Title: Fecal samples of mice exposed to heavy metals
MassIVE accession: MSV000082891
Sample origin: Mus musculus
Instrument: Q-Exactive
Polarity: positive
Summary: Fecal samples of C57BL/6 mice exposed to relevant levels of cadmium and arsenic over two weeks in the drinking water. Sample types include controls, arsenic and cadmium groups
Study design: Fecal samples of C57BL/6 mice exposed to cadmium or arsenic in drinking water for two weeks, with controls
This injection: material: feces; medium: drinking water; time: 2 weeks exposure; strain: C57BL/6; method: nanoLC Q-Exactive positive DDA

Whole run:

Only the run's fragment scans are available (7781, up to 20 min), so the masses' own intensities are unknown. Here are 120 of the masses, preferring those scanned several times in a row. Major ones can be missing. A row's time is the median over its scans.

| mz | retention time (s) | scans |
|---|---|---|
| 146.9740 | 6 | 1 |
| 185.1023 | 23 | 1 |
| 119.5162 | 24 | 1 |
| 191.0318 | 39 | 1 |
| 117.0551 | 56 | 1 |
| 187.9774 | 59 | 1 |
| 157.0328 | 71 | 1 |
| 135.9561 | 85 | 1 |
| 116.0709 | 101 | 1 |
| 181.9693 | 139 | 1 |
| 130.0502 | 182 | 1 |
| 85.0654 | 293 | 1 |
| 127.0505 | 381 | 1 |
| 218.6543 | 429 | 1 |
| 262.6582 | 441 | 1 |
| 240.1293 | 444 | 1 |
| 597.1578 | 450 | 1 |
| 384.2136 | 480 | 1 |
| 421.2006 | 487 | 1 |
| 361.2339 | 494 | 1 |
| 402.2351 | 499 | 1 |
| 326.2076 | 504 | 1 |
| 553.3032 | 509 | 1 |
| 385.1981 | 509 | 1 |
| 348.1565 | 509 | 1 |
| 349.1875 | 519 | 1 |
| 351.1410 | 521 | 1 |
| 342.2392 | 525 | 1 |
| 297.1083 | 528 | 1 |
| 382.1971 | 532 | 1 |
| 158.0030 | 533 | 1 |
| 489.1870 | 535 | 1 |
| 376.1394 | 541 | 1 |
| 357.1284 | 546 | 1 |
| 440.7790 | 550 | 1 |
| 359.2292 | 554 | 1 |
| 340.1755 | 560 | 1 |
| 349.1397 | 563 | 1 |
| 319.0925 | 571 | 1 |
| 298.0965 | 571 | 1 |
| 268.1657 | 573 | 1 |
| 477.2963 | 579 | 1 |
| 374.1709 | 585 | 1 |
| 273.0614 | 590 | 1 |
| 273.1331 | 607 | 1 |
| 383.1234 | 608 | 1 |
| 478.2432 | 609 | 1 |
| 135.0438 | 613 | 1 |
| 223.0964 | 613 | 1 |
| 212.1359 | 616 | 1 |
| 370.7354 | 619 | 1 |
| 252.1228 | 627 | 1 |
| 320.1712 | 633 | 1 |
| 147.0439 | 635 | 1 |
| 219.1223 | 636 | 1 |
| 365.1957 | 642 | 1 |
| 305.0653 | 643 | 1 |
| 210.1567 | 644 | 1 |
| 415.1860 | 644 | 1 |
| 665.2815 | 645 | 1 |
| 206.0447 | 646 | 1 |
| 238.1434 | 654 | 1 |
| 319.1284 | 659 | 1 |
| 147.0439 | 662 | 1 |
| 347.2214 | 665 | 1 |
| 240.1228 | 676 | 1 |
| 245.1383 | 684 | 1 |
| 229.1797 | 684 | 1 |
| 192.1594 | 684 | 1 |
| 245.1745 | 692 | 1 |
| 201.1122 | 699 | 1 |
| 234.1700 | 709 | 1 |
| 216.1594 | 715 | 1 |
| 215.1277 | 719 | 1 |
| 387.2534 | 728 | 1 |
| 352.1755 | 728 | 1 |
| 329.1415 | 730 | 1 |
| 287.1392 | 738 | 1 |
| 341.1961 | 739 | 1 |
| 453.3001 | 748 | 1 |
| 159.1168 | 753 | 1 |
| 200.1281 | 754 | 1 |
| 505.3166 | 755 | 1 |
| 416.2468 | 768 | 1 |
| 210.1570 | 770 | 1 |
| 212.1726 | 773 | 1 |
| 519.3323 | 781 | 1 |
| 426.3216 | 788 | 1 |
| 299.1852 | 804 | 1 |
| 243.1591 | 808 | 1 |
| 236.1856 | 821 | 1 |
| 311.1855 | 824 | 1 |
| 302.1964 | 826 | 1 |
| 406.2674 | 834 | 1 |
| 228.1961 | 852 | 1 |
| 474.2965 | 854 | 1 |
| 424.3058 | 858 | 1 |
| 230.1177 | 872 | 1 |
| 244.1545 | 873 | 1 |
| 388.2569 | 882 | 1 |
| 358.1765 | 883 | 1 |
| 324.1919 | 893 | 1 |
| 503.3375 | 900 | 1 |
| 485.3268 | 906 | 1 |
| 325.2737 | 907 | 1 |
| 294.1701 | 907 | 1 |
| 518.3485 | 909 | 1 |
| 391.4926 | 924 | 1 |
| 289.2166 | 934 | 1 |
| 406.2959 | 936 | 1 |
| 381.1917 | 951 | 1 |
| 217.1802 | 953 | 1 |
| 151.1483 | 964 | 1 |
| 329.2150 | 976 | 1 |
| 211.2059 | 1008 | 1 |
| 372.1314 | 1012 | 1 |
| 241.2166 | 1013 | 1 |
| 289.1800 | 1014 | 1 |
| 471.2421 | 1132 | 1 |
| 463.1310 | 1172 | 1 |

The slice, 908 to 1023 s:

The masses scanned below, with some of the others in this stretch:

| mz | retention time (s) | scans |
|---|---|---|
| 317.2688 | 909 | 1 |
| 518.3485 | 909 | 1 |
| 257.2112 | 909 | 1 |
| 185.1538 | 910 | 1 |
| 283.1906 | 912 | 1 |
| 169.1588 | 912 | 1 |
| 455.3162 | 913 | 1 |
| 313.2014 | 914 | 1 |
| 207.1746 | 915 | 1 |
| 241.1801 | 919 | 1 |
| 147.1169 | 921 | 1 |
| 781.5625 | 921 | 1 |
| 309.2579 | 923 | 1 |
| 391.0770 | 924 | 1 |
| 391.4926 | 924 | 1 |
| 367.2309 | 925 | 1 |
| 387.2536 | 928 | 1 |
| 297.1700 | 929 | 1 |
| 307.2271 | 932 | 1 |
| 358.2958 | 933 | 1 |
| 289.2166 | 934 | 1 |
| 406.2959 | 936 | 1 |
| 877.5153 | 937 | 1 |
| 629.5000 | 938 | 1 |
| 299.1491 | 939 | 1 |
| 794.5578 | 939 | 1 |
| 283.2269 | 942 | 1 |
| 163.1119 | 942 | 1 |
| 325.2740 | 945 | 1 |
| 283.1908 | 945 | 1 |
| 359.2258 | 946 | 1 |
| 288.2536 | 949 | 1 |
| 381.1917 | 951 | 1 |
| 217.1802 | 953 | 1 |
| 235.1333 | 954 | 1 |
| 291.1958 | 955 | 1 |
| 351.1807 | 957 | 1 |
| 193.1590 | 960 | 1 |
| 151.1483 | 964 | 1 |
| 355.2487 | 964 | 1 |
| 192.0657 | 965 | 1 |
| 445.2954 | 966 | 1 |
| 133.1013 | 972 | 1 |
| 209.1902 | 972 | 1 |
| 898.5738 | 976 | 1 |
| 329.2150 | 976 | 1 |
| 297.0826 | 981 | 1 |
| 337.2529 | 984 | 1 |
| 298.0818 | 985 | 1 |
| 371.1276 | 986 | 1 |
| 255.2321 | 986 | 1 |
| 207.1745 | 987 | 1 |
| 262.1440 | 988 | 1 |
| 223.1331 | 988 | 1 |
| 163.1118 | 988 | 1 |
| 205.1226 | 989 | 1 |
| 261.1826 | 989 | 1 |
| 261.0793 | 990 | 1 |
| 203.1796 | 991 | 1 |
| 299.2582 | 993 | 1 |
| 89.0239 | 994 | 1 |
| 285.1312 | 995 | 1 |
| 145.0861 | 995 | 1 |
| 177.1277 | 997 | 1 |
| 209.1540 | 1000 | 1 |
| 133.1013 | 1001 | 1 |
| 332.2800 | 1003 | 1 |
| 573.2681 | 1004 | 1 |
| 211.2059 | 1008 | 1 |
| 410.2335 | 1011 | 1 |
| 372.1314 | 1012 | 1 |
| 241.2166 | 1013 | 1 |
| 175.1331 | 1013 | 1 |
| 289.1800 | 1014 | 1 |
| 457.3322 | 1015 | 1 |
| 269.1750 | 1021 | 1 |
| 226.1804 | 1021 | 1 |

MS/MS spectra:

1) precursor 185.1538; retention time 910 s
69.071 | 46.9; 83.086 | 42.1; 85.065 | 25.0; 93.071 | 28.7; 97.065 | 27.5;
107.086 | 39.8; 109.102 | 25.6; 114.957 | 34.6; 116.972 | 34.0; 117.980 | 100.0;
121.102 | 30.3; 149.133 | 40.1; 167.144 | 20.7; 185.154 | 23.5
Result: Likely formula C11H20O2 ([M+H]+, ion C11H21O2+).
Peak assignments: 69.071 C5H9+; 83.086 C6H11+; 85.065 C5H9O+; 93.071 C7H9+; 97.065 C6H9O+ loss of C5H12O; 107.086 C8H11+; 109.102 C8H13+ loss of C3H8O2; 121.102 C9H13+; 149.133 C11H17+ loss of 2 H2O; 167.144 C11H19O+ loss of H2O; 185.154 precursor

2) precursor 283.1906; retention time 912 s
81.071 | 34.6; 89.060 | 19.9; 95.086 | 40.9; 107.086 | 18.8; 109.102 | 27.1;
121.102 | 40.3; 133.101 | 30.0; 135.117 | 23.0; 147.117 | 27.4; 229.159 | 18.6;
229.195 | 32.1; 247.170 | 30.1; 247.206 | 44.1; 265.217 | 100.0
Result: Ion formula C16H27O4+; adduct and structure open.
Peak assignments: 81.071 C6H9+; 95.086 C7H11+; 107.086 C8H11+; 109.102 C8H13+; 121.102 C9H13+; 133.101 C10H13+; 135.117 C10H15+; 147.117 C11H15+; 229.159 C16H21O+ loss of 3 H2O; 247.170 C16H23O2+ loss of 2 H2O

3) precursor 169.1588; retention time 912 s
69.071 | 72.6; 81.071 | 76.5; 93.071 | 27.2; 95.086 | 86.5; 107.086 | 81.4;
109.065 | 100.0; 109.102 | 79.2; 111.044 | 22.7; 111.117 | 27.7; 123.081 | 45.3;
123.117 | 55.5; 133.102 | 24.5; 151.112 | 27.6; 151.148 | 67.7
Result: Likely formula C11H20O ([M+H]+, ion C11H21O+).
Candidates for C11H20O [M+H]+, with the chance of each: 0.09 4,8-Dimethylnona-3,7-dien-2-ol, CC(C)=CCCC(C)=CC(C)O; 0.07 5,7-dimethylnon-5-en-2-one, CCC(C)C=C(C)CCC(C)=O; 0.06 6,8-dimethylnon-5-en-2-one, CC(=O)CCC=C(C)CC(C)C; 0.06 5-methyldec-5-en-2-one, CCCCC=C(C)CCC(C)=O; 0.72 other
Peak assignments: 69.071 C5H9+; 81.071 C6H9+ loss of C5H12O; 95.086 C7H11+ loss of C4H10O; 107.086 C8H11+; 109.102 C8H13+ loss of C3H8O; 111.117 C8H15+ loss of C3H6O; 123.117 C9H15+ loss of C2H6O; 151.148 C11H19+ loss of H2O

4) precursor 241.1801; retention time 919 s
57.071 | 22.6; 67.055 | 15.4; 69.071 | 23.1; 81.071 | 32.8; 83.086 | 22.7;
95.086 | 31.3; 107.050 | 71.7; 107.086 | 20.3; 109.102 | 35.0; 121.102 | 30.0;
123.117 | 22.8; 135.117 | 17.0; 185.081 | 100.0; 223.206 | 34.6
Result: Ion formula C14H25O3+; adduct and structure open.
Peak assignments: 57.071 C4H9+; 67.055 C5H7+; 69.071 C5H9+; 81.071 C6H9+; 83.086 C6H11+; 95.086 C7H11+; 107.050 C7H7O+; 107.086 C8H11+; 109.102 C8H13+; 121.102 C9H13+; 123.117 C9H15+; 135.117 C10H15+

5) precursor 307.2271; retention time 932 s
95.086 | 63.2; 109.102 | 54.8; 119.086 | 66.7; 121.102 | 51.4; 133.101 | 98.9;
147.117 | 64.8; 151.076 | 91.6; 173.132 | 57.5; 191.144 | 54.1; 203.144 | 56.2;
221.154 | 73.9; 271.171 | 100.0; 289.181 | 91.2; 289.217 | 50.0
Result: Ion formula C19H31O3+; adduct and structure open.
Peak assignments: 95.086 C7H11+; 109.102 C8H13+; 119.086 C9H11+; 121.102 C9H13+; 133.101 C10H13+; 147.117 C11H15+; 151.076 C9H11O2+; 191.144 C13H19O+; 203.144 C14H19O+; 221.154 C14H21O2+ loss of C5H10O; 289.217 C19H29O2+ loss of H2O

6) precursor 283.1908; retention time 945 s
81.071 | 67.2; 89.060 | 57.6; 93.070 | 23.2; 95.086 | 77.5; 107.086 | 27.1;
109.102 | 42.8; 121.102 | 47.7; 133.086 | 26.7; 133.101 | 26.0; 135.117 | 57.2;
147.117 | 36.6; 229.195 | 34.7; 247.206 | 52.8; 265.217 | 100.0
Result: Likely formula C16H26O4 ([M+H]+, ion C16H27O4+).
Peak assignments: 81.071 C6H9+; 93.070 C7H9+; 95.086 C7H11+; 107.086 C8H11+; 109.102 C8H13+; 121.102 C9H13+; 133.101 C10H13+; 135.117 C10H15+; 147.117 C11H15+

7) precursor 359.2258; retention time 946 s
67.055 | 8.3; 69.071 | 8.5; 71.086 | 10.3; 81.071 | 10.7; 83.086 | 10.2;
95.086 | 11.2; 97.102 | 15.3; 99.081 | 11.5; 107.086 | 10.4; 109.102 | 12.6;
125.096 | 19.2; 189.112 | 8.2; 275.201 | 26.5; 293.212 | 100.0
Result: Ranked ion formulas (unconfirmed): C19H35O4S+, score 0.55. The first would be C19H34O4S as [M+H]+. Assuming C19H35O4S+: fragment formulas: 293.212 C18H29O3+, 275.201 C18H27O2+, 189.112 C9H17O4+, 125.096 C8H13O+, 109.102 C8H13+, 107.086 C8H11+, 99.081 C6H11O+, 97.102 C7H13+, 95.086 C7H11+, 83.086 C6H11+, 81.071 C6H9+, 71.086 C5H11+, 69.071 C5H9+, 67.055 C5H7+.

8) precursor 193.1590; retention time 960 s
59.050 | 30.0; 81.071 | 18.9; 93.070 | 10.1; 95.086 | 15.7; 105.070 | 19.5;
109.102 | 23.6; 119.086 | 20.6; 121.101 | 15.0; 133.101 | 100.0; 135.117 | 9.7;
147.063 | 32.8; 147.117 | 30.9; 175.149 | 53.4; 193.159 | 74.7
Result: Likely formula C13H20O ([M+H]+, ion C13H21O+).
Peak assignments: 59.050 C3H7O+; 81.071 C6H9+; 93.070 C7H9+; 95.086 C7H11+ loss of C6H10O; 105.070 C8H9+ loss of C5H12O; 109.102 C8H13+ loss of C5H8O; 119.086 C9H11+ loss of C4H10O; 121.101 C9H13+ loss of C4H8O; 133.101 C10H13+ loss of C3H8O; 135.117 C10H15+ loss of C3H6O; 147.117 C11H15+ loss of C2H6O; 175.149 C13H19+ loss of H2O; 193.159 precursor

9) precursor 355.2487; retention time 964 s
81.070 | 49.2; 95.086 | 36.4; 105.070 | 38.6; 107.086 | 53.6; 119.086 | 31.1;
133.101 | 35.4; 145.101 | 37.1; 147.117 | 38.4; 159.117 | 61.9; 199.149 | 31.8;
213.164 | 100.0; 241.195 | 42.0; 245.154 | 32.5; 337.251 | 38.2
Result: Likely formula C20H34O5 ([M+H]+, ion C20H35O5+). This scan alone may not settle the call.
Peak assignments: 81.070 C6H9+; 95.086 C7H11+; 105.070 C8H9+; 107.086 C8H11+; 119.086 C9H11+; 133.101 C10H13+; 145.101 C11H13+; 147.117 C11H15+; 159.117 C12H15+; 241.195 C18H25+

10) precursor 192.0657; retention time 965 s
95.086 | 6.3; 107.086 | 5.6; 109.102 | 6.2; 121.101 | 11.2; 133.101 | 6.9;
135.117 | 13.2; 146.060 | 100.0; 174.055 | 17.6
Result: Tentative composition C10H10NO3+. Another ion of the same compound would help confirm this.
Peak assignments: 146.060 C9H8NO+ loss of CH2O2; 174.055 C10H8NO2+ loss of H2O

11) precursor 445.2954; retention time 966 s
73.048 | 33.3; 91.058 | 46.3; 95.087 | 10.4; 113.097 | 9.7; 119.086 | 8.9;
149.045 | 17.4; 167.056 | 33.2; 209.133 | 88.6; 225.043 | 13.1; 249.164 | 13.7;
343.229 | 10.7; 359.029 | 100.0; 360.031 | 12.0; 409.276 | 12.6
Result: Tentative composition C27H41O5+. Some main peaks are unassigned, so the spectrum may be mixed.

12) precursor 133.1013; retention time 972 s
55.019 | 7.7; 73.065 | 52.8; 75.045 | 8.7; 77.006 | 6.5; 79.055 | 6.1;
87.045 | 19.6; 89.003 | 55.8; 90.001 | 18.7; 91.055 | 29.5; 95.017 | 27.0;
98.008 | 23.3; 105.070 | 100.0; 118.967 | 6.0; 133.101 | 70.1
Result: Ion formula C10H13+; adduct and structure open. May be an in-source fragment.

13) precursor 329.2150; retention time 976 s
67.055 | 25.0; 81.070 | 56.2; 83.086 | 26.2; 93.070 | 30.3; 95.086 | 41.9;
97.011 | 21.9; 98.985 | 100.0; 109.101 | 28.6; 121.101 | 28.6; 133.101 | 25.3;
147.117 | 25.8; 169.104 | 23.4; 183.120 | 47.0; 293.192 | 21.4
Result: Low-mass fragments fit 121.101 C9H13+, 109.101 C8H13+, 95.086 C7H11+, 93.070 C7H9+, 83.086 C6H11+, 81.070 C6H9+, 67.055 C5H7+.

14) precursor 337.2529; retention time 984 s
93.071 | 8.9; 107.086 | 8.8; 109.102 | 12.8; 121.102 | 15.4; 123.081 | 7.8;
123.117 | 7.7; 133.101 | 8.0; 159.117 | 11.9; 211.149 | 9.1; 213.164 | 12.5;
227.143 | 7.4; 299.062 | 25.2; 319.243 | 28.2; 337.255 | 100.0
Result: Tentative composition C24H33O+. May be an in-source fragment.
Peak assignments: 93.071 C7H9+; 107.086 C8H11+; 109.102 C8H13+; 121.102 C9H13+; 123.081 C8H11O+; 123.117 C9H15+; 133.101 C10H13+; 159.117 C12H15+; 211.149 C16H19+; 213.164 C16H21+; 319.243 C24H31+ loss of H2O; 337.255 precursor

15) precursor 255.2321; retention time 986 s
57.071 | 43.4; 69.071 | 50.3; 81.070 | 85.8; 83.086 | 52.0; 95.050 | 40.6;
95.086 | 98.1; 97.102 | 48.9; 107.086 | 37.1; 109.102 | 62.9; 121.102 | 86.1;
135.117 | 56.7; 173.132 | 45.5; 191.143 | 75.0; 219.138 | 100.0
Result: Ion formula C16H31O2+; adduct and structure open.
Peak assignments: 57.071 C4H9+; 69.071 C5H9+; 81.070 C6H9+; 83.086 C6H11+; 95.050 C6H7O+; 95.086 C7H11+; 97.102 C7H13+; 107.086 C8H11+; 109.102 C8H13+; 121.102 C9H13+; 135.117 C10H15+

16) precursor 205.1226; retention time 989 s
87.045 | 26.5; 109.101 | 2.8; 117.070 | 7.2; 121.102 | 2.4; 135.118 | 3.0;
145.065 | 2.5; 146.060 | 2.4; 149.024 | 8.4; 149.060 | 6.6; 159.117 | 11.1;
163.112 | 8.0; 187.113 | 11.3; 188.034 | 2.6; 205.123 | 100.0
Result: Ion formula C13H17O2+; adduct and structure open.
Peak assignments: 87.045 C4H7O2+; 109.101 C8H13+ loss of C5H4O2; 117.070 C9H9+ loss of C4H8O2; 121.102 C9H13+ loss of C4H4O2; 135.118 C10H15+ loss of C3H2O2; 145.065 C10H9O+ loss of C3H8O; 149.060 C9H9O2+ loss of C4H8; 159.117 C12H15+ loss of CH2O2; 163.112 C11H15O+ loss of C2H2O; 187.113 C13H15O+ loss of H2O; 205.123 precursor

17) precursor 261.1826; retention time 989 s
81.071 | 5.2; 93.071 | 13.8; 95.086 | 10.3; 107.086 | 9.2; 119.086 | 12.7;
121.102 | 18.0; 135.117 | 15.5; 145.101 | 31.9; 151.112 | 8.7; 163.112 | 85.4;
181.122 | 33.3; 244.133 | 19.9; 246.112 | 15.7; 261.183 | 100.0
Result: Likely formula C15H26O2 ([M+Na]+, ion C15H26NaO2+). Another ion of the same compound would help confirm this.
Peak assignments: 81.071 C6H9+; 93.071 C7H9+; 95.086 C7H11+; 107.086 C8H11+; 119.086 C9H11+; 121.102 C9H13+; 135.117 C10H15+; 151.112 C10H15O+; 163.112 C11H15O+; 181.122 C11H17O2+ loss of C4H9Na; 261.183 precursor

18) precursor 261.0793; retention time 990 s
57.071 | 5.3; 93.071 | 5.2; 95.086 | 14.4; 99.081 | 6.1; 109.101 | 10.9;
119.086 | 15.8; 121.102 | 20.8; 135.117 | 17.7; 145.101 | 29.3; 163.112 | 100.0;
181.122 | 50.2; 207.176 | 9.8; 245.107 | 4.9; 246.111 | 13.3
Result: Tentative composition C11H17O5S+.
Peak assignments: 57.071 C4H9+; 93.071 C7H9+; 95.086 C7H11+; 99.081 C6H11O+; 109.101 C8H13+; 119.086 C9H11+; 121.102 C9H13+; 135.117 C10H15+; 163.112 C11H15O+ loss of H2O4S; 181.122 C11H17O2+ loss of SO3

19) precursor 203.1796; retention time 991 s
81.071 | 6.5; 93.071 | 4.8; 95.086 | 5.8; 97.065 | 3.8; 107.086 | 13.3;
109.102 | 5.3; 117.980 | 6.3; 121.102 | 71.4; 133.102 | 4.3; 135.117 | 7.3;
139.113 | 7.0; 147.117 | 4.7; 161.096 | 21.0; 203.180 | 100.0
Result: Ion formula C15H23+; adduct and structure open.
Peak assignments: 81.071 C6H9+; 93.071 C7H9+; 95.086 C7H11+; 107.086 C8H11+ loss of C7H12; 109.102 C8H13+ loss of C7H10; 121.102 C9H13+ loss of C6H10; 133.102 C10H13+ loss of C5H10; 135.117 C10H15+ loss of C5H8; 147.117 C11H15+ loss of C4H8; 203.180 precursor

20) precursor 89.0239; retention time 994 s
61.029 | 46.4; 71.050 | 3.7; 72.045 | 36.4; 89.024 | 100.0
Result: Tentative composition C3H5O3+. May be an in-source fragment.
Peak assignments: 61.029 C2H5O2+ loss of CO; 89.024 precursor

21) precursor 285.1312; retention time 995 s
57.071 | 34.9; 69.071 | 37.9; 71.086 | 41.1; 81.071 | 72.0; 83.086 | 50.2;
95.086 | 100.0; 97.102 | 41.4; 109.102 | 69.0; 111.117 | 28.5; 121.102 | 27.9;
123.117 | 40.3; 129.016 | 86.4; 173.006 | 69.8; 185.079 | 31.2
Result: Likely formula C12H22O6 ([M+Na]+, ion C12H22NaO6+).
Peak assignments: 57.071 C4H9+; 69.071 C5H9+; 71.086 C5H11+; 81.071 C6H9+; 83.086 C6H11+; 95.086 C7H11+; 97.102 C7H13+; 109.102 C8H13+; 111.117 C8H15+; 121.102 C9H13+; 123.117 C9H15+; 129.016 C3H6NaO4+; 173.006 C4H6NaO6+; 185.079 C7H14NaO4+

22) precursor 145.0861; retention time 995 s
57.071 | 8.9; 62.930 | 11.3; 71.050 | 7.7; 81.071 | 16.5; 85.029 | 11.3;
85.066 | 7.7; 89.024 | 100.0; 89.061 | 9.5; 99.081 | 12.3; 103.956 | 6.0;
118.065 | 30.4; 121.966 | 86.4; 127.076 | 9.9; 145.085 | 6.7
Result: Likely formula C7H12O3 ([M+H]+, ion C7H13O3+).
Peak assignments: 57.071 C4H9+ loss of C3H4O3; 71.050 C4H7O+ loss of C3H6O2; 81.071 C6H9+ loss of CH2O2 + H2O; 85.029 C4H5O2+ loss of C3H8O; 85.066 C5H9O+ loss of C2H4O2; 89.024 C3H5O3+ loss of C4H8; 89.061 C4H9O2+ loss of C3H4O; 99.081 C6H11O+ loss of CH2O2; 127.076 C7H11O2+ loss of H2O; 145.085 precursor

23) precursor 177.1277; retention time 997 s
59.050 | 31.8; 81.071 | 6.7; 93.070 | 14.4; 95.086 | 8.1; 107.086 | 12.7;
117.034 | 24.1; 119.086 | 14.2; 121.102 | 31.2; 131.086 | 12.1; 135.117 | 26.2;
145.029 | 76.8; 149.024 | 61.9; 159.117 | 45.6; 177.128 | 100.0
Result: Ion formula C12H17O+; adduct and structure open.
Peak assignments: 59.050 C3H7O+; 81.071 C6H9+ loss of C6H8O; 93.070 C7H9+ loss of C5H8O; 95.086 C7H11+ loss of C5H6O; 107.086 C8H11+ loss of C4H6O; 119.086 C9H11+ loss of C3H6O; 121.102 C9H13+ loss of C3H4O; 131.086 C10H11+ loss of C2H6O; 135.117 C10H15+ loss of C2H2O; 159.117 C12H15+ loss of H2O; 177.128 precursor

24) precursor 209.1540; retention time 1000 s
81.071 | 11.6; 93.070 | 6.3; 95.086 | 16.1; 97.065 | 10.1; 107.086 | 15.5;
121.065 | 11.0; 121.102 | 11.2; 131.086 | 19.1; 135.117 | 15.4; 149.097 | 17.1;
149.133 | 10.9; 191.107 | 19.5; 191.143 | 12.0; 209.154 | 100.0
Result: Ion formula C13H21O2+; adduct and structure open.
Peak assignments: 81.071 C6H9+; 93.070 C7H9+; 95.086 C7H11+; 97.065 C6H9O+; 107.086 C8H11+; 121.065 C8H9O+ loss of C5H12O; 121.102 C9H13+ loss of C4H8O2; 131.086 C10H11+; 135.117 C10H15+ loss of C3H6O2; 149.097 C10H13O+ loss of C3H8O; 149.133 C11H17+ loss of C2H4O2; 191.143 C13H19O+ loss of H2O; 209.154 precursor

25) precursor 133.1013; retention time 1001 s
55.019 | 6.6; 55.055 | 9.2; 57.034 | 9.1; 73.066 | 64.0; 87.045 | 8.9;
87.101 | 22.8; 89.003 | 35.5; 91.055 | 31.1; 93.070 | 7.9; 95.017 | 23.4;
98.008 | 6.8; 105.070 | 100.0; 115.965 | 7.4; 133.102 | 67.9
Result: Ion formula C10H13+; adduct and structure open.

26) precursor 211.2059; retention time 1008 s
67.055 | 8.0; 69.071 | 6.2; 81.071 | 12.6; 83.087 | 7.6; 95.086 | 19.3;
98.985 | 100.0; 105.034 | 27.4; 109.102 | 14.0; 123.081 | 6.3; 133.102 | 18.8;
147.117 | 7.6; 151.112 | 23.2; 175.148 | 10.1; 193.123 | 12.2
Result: Likely formula C14H26O ([M+H]+, ion C14H27O+). Some main peaks are unassigned, so the spectrum may be mixed.

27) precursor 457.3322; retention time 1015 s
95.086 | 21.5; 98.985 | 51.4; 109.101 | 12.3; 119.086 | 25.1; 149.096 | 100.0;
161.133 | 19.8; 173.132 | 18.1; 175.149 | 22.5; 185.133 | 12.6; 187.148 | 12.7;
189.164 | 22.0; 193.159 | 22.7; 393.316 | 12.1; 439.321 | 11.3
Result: Likely formula C29H44O4 ([M+H]+, ion C29H45O4+).
Peak assignments: 95.086 C7H11+; 109.101 C8H13+; 119.086 C9H11+; 149.096 C10H13O+; 161.133 C12H17+; 173.132 C13H17+; 175.149 C13H19+; 185.133 C14H17+; 189.164 C14H21+; 193.159 C13H21O+; 393.316 C28H41O+ loss of CH2O2 + H2O; 439.321 C29H43O3+ loss of H2O

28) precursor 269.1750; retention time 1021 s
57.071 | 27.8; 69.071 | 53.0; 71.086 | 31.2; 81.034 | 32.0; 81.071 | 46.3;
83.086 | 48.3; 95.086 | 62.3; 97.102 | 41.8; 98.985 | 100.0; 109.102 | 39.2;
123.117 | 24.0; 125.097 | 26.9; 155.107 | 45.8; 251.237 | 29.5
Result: Ion formula C15H25O4+; adduct and structure open.
Peak assignments: 57.071 C4H9+; 69.071 C5H9+; 71.086 C5H11+; 81.034 C5H5O+; 81.071 C6H9+; 83.086 C6H11+; 95.086 C7H11+; 97.102 C7H13+; 109.102 C8H13+; 123.117 C9H15+; 125.097 C8H13O+; 155.107 C9H15O2+

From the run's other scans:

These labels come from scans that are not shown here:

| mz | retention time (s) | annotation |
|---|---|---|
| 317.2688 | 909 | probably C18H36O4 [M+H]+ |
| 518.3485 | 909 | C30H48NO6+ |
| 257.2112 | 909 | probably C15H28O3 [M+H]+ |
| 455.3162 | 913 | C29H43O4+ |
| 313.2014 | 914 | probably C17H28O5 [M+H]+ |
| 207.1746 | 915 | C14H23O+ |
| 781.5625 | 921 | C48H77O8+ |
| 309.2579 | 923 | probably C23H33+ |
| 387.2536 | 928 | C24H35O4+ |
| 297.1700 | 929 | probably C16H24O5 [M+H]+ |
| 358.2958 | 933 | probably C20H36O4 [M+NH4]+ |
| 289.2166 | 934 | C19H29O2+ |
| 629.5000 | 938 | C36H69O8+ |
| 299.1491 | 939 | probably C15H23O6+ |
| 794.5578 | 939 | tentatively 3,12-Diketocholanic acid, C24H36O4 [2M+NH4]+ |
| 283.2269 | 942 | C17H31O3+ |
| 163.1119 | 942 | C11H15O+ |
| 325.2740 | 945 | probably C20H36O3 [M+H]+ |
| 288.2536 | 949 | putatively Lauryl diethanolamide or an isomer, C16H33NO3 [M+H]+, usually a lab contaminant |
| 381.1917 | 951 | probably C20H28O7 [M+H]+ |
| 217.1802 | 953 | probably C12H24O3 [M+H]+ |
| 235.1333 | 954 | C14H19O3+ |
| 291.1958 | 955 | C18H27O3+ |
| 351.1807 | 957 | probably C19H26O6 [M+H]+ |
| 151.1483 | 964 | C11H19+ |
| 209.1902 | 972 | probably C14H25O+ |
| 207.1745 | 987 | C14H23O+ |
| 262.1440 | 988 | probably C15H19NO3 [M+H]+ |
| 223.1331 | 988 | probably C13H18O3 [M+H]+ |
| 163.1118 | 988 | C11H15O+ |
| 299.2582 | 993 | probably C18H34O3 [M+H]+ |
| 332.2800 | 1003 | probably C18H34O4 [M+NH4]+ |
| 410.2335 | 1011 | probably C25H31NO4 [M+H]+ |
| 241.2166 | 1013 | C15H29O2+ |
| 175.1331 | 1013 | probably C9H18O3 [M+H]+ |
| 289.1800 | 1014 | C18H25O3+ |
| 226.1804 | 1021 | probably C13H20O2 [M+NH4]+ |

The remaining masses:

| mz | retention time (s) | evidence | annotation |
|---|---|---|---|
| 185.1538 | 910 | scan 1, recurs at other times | probably C11H20O2 [M+H]+ (perhaps background, or a peak's tail) |
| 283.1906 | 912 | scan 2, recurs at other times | C16H27O4+ (perhaps background, or a peak's tail) |
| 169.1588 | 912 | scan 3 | probably C11H20O [M+H]+ |
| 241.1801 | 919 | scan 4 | C14H25O3+ |
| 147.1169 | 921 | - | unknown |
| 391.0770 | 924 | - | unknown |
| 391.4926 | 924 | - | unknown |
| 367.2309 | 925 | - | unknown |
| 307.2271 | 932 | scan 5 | C19H31O3+ |
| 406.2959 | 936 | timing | probably [M+NH4]+ of the molecule that gives 794.5578 (tentatively 3,12-Diketocholanic acid) |
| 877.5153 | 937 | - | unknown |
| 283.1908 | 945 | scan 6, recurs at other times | probably C16H26O4 [M+H]+ (perhaps background, or a peak's tail) |
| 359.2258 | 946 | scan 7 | unknown |
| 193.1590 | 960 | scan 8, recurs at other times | probably C13H20O [M+H]+ (perhaps background, or a peak's tail) |
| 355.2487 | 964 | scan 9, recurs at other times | probably C20H34O5 [M+H]+ (perhaps background, or a peak's tail) |
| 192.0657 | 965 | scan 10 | tentatively C10H10NO3+ |
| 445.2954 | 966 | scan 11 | tentatively C27H41O5+ (the spectrum may be mixed) |
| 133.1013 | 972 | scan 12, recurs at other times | probably C10H13+ (perhaps background, or a peak's tail) |
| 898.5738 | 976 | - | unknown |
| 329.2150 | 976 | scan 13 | unknown |
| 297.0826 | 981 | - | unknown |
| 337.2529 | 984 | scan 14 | tentatively C24H33O+ |
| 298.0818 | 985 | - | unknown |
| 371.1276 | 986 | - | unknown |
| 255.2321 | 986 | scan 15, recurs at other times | C16H31O2+ (perhaps background, or a peak's tail) |
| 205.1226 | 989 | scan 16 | C13H17O2+ |
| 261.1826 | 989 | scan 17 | probably C15H26O2 [M+Na]+ |
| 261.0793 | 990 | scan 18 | tentatively C11H17O5S+ |
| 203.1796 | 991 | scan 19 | C15H23+ |
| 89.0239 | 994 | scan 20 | tentatively C3H5O3+ |
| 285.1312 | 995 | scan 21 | probably C12H22O6 [M+Na]+ |
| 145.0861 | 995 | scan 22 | probably C7H12O3 [M+H]+ |
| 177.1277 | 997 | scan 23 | C12H17O+ |
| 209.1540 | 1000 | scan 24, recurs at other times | C13H21O2+ (perhaps background, or a peak's tail) |
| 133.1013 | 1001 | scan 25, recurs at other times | probably C10H13+ (perhaps background, or a peak's tail) |
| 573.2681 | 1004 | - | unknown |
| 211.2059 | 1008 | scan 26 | probably C14H26O [M+H]+ (the spectrum may be mixed) |
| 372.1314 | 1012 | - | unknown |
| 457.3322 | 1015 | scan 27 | probably C29H44O4 [M+H]+ |
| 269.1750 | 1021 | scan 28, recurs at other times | C15H25O4+ (perhaps background, or a peak's tail) |

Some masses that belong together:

- At 939 s, 2 masses probably come from one molecule, tentatively 3,12-Diketocholanic acid (C24H36O4): 794.5578 [2M+NH4]+ and 406.2959 [M+NH4]+.